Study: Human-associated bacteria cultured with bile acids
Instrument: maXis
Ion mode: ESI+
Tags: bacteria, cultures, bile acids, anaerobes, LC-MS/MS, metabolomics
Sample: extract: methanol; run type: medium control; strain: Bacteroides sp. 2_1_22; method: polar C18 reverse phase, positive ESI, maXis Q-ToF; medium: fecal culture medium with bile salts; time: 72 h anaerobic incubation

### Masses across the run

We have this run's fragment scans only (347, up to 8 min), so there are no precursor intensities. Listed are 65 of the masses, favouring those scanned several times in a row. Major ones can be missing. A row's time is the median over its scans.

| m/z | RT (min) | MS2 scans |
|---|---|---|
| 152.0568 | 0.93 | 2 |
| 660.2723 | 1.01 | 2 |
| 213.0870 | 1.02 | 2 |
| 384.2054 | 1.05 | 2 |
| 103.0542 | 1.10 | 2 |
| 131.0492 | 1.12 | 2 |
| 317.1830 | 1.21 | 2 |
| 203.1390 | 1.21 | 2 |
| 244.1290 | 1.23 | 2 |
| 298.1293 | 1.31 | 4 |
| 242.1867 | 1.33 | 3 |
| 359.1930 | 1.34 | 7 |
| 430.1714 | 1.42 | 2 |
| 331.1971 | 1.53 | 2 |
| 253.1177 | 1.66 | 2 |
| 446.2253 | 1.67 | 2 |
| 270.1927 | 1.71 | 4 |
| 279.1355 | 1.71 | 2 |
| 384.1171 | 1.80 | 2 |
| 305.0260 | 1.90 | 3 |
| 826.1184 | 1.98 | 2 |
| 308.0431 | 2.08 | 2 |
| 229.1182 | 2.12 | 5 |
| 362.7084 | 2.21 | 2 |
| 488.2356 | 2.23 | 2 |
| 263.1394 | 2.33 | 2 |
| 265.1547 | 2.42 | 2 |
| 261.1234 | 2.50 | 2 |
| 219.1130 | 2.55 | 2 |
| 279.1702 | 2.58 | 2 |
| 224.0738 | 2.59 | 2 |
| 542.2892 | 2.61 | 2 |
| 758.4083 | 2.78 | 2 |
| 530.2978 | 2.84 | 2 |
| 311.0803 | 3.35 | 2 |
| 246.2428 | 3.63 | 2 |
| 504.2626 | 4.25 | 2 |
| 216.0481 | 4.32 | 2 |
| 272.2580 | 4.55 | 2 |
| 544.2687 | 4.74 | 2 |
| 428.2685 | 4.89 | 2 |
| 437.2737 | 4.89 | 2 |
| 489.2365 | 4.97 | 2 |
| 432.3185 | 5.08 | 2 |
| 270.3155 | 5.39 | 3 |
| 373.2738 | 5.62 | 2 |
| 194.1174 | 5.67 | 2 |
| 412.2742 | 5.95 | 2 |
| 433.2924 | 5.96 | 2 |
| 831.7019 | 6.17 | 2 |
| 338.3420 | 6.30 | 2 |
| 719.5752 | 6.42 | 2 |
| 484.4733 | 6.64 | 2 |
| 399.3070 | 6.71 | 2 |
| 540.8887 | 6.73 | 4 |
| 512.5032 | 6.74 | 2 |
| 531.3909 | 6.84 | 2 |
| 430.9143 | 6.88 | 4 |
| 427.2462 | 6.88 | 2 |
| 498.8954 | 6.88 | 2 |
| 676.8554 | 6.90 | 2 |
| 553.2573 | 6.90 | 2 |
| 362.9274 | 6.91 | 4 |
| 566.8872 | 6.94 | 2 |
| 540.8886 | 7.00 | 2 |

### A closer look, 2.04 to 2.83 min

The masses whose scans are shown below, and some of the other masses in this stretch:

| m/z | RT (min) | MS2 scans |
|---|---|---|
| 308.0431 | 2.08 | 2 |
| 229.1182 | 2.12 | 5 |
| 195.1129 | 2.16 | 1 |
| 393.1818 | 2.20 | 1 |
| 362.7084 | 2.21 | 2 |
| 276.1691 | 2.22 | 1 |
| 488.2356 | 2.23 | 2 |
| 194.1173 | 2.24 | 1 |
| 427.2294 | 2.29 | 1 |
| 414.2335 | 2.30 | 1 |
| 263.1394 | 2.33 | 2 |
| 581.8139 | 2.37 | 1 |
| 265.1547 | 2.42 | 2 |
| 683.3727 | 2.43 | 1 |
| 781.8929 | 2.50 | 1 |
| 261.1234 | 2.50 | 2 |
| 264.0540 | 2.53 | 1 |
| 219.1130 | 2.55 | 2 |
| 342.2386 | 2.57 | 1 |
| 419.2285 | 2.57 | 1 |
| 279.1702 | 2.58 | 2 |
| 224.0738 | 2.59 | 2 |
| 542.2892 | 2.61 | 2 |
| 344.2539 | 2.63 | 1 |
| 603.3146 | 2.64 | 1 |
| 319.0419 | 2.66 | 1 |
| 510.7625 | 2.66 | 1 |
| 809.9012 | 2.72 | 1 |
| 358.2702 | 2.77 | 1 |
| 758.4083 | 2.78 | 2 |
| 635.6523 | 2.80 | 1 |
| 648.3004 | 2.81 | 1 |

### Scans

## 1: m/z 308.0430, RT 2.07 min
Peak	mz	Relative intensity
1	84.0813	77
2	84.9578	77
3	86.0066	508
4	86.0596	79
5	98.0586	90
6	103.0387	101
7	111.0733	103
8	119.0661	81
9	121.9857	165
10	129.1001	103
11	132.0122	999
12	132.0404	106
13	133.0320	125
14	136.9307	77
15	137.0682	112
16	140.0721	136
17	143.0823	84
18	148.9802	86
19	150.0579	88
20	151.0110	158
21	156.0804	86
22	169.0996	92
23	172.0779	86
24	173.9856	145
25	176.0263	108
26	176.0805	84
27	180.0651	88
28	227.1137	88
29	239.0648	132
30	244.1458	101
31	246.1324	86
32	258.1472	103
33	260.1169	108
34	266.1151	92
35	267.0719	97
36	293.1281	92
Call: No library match. Tentative formulas, best first: C10H14NO8S+, score 0.09. By mass alone: 156.0804 C11H10N+, 103.0387 C4H7O3+, 86.0596 C4H8NO+, 84.0813 C5H10N+.

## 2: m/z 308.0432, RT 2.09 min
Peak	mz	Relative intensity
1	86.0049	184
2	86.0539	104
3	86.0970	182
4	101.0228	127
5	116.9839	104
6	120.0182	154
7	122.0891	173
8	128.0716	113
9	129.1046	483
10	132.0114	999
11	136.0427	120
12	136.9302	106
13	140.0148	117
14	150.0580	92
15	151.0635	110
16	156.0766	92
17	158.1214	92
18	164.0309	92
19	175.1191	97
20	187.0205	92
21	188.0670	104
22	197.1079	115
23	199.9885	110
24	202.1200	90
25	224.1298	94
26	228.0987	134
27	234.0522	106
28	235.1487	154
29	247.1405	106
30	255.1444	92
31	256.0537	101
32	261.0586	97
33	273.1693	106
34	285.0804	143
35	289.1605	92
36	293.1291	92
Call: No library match. Formula: undetermined. Neutral losses: C6H8O6 to 132.0114. By mass alone: 101.0228 C4H5O3+, 86.0970 C5H12N+.

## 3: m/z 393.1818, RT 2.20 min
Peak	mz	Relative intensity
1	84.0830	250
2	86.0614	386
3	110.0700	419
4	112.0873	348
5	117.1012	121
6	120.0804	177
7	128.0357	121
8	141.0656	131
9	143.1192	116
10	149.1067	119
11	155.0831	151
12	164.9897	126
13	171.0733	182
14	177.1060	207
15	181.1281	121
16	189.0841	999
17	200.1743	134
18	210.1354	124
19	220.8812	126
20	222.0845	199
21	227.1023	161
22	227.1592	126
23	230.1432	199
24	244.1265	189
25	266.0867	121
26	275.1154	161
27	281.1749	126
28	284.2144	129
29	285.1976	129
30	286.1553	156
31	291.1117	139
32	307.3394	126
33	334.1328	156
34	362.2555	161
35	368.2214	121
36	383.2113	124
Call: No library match. Formula: undetermined. By mass alone: 149.1067 C9H13N2+, 141.0656 C6H9N2O2+, 120.0804 C8H10N+.

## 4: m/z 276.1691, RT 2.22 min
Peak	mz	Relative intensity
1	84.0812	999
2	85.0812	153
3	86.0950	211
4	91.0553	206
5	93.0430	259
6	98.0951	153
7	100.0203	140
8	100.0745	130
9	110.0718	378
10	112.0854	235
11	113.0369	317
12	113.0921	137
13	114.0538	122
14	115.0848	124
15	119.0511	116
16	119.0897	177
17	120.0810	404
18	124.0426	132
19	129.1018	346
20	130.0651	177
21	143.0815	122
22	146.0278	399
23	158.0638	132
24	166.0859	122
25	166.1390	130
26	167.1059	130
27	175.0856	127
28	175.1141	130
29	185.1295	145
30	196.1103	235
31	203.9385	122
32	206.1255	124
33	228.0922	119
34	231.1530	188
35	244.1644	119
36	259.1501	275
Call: Ion formula probably C15H22N3O2+. A better scan would help confirm this.

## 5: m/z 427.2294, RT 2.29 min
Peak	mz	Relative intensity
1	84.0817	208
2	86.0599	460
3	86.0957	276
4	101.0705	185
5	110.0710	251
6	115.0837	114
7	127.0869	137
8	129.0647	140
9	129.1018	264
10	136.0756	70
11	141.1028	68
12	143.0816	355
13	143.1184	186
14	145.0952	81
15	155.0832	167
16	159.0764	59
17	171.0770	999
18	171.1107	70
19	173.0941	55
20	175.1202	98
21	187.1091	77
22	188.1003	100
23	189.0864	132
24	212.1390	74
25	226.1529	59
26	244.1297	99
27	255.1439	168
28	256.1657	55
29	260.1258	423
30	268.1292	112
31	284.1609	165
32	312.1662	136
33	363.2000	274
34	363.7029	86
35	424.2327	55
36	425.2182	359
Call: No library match. Formula: undetermined. By mass alone: 159.0764 C6H11N2O3+, 143.1184 C7H15N2O+, 143.0816 C6H11N2O2+, 141.1028 C7H13N2O+, 127.0869 C6H11N2O+, 110.0710 C5H8N3+, 101.0705 C4H9N2O+, 86.0957 C5H12N+, 86.0599 C4H8NO+, 84.0817 C5H10N+.

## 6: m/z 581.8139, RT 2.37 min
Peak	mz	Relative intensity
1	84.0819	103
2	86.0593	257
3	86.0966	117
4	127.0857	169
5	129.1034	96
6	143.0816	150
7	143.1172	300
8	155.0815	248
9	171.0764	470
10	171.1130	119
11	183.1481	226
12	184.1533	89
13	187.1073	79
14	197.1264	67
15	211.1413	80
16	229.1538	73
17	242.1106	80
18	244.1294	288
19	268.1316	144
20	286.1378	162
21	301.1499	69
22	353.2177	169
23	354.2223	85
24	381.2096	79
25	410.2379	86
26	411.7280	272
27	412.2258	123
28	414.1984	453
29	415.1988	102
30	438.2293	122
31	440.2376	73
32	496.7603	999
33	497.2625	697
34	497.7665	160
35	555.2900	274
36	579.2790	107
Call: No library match. Formula: undetermined. By mass alone: 171.0764 C7H11N2O3+, 86.0966 C5H12N+, 86.0593 C4H8NO+.

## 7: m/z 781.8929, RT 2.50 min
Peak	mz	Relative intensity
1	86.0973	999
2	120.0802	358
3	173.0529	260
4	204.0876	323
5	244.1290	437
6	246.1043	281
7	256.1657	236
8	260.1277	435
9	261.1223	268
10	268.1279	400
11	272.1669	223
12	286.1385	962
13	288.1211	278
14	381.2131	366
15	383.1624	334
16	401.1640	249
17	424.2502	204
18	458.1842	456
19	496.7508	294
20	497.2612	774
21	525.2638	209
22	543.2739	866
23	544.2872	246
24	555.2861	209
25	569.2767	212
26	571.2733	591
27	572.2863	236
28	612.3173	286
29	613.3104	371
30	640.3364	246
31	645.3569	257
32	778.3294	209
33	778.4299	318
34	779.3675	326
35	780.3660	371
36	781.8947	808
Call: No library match. Formula: undetermined. By mass alone: 120.0802 C8H10N+, 86.0973 C5H12N+.

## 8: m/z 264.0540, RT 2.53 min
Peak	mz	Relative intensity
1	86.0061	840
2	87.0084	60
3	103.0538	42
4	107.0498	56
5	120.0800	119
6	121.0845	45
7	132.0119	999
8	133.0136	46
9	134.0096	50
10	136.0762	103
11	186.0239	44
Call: Ion formula probably C9H14NO6S+.
Fragment ions:
  m/z 136.0762 C8H10NO+
  m/z 132.0119 C4H6NO2S+
  m/z 120.0800 C8H10N+
  m/z 107.0498 C7H7O+
  m/z 103.0538 C8H7+
  m/z 86.0061 C3H4NS+

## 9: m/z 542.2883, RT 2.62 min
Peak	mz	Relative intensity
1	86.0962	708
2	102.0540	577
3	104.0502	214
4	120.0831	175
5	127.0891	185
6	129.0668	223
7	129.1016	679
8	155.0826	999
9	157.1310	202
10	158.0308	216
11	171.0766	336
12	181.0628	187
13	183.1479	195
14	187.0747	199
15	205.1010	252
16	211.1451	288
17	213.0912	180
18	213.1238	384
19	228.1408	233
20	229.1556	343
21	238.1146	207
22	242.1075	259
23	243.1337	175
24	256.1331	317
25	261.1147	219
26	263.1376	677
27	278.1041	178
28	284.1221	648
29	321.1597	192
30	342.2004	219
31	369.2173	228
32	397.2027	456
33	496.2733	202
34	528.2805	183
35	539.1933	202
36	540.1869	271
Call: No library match. Formula: undetermined. By mass alone: 104.0502 C7H6N+, 102.0540 C4H8NO2+, 86.0962 C5H12N+.

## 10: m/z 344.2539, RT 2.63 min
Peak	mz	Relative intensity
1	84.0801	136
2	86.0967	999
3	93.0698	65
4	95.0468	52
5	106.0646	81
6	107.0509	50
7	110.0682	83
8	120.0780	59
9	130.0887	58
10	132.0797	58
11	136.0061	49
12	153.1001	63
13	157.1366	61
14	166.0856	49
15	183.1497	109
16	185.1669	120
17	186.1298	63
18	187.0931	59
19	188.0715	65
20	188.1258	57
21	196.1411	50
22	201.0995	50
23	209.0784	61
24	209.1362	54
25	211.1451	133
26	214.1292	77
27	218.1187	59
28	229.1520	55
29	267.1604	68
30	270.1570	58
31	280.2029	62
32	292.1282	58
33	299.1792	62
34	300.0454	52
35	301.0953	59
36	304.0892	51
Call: Ion formula C17H34N3O4+; adduct and structure open. A better scan would help confirm this.
Fragment ions:
  m/z 280.2029 C15H26N3O2+
  m/z 211.1451 C11H19N2O2+
  m/z 188.0715 C11H10NO2+
  m/z 183.1497 C10H19N2O+
  m/z 166.0856 C9H12NO2+
  m/z 106.0646 C7H8N+
  m/z 93.0698 C7H9+
  m/z 86.0967 C5H12N+
  m/z 84.0801 C5H10N+
Structure candidates for C17H33N3O4 [M+H]+, most likely first:
  10% Leu-Val-Ile, CCC(C)C(NC(=O)C(NC(=O)C(N)CC(C)C)C(C)C)C(=O)O
  4% Ile-Val-Ile, CCC(C)C(N)C(=O)NC(C(=O)NC(C(=O)O)C(C)CC)C(C)C
  4% Ile-Ile-Val, CCC(C)C(N)C(=O)NC(C(=O)NC(C(=O)O)C(C)C)C(C)CC
  3% CCCC(N)C(=O)NC(C(=O)NC(C(=O)O)C(C)CC)C(C)CC (in silico)
  79% something else

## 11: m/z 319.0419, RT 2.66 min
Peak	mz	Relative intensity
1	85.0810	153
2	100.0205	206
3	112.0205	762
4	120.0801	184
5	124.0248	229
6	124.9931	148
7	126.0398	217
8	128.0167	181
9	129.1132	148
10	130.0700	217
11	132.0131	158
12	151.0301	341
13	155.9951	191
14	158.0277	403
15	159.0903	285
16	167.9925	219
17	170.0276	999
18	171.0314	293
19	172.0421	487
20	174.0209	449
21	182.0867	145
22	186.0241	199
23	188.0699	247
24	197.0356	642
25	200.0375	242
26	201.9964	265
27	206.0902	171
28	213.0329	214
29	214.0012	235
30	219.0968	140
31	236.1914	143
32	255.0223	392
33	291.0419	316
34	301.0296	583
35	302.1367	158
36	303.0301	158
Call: Ion formula probably C11H15N2O5S2+. A better scan would help confirm this.
Fragment ions:
  m/z 301.0296 C11H13N2O4S2+ loss of H2O
  m/z 213.0329 C8H9N2O3S+
  m/z 200.0375 C8H10NO3S+
  m/z 186.0241 C10H6N2S+•
  m/z 182.0867 C9H14N2S+•
  m/z 174.0209 C6H8NO3S+
  m/z 172.0421 C7H10NO2S+
  m/z 170.0276 C7H8NO2S+
  m/z 158.0277 C6H8NO2S+
  m/z 155.9951 C2H6NO5S+
  m/z 128.0167 C5H6NOS+
  m/z 126.0398 C2H8NO5+
  m/z 124.9931 C5H3NOS+•
  m/z 120.0801 C8H10N+

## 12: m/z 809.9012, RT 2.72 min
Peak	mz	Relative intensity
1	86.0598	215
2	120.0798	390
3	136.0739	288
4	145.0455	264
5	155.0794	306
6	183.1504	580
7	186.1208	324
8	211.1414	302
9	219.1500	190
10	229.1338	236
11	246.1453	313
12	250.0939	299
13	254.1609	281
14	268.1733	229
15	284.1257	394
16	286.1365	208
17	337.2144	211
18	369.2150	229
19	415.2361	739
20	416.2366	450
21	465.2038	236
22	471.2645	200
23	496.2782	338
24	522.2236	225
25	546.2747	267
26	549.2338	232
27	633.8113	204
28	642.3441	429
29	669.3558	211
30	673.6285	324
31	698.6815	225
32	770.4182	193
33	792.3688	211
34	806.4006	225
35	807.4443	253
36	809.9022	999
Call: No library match. Formula: undetermined. By mass alone: 120.0798 C8H10N+, 86.0598 C4H8NO+.

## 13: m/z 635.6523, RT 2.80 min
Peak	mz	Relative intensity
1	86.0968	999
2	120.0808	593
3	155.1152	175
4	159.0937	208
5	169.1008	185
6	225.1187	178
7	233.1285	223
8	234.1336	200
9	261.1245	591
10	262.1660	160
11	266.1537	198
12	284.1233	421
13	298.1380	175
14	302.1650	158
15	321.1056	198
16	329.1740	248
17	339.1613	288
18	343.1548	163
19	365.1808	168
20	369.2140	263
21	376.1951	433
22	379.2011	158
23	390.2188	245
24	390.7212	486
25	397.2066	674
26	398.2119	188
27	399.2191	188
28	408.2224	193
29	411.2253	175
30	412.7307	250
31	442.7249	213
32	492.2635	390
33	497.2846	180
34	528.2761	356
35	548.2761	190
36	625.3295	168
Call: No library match. Formula: undetermined. By mass alone: 169.1008 C13H13+, 120.0808 C8H10N+, 86.0968 C5H12N+.

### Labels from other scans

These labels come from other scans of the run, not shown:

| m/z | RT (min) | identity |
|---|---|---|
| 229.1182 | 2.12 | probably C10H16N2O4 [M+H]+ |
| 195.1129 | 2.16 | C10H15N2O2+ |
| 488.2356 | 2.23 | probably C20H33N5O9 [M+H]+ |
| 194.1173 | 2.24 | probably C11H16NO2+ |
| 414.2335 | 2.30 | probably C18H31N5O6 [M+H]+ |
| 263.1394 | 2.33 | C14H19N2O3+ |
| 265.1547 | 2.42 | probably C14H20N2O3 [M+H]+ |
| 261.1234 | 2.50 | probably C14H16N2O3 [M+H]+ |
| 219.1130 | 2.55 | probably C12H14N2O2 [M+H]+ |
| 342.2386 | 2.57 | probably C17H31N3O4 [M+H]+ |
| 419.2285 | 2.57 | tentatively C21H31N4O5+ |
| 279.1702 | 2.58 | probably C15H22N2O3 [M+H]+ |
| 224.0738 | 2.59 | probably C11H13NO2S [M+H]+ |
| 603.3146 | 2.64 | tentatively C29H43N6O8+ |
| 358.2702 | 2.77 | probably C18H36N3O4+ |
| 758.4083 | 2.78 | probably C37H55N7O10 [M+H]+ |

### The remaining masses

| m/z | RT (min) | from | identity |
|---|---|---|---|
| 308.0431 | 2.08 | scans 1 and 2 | not assigned |
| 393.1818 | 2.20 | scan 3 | not assigned |
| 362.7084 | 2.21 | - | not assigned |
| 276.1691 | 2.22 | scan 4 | tentatively C15H22N3O2+ |
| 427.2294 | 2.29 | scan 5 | not assigned |
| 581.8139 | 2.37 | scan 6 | not assigned |
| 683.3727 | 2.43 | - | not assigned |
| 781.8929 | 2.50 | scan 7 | not assigned |
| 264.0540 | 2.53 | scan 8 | tentatively C9H14NO6S+ |
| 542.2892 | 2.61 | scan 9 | not assigned |
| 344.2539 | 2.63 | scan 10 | probably C17H34N3O4+ |
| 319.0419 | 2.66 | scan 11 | tentatively C11H15N2O5S2+ |
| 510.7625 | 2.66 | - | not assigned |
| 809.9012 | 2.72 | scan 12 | not assigned |
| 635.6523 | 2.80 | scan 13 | not assigned |
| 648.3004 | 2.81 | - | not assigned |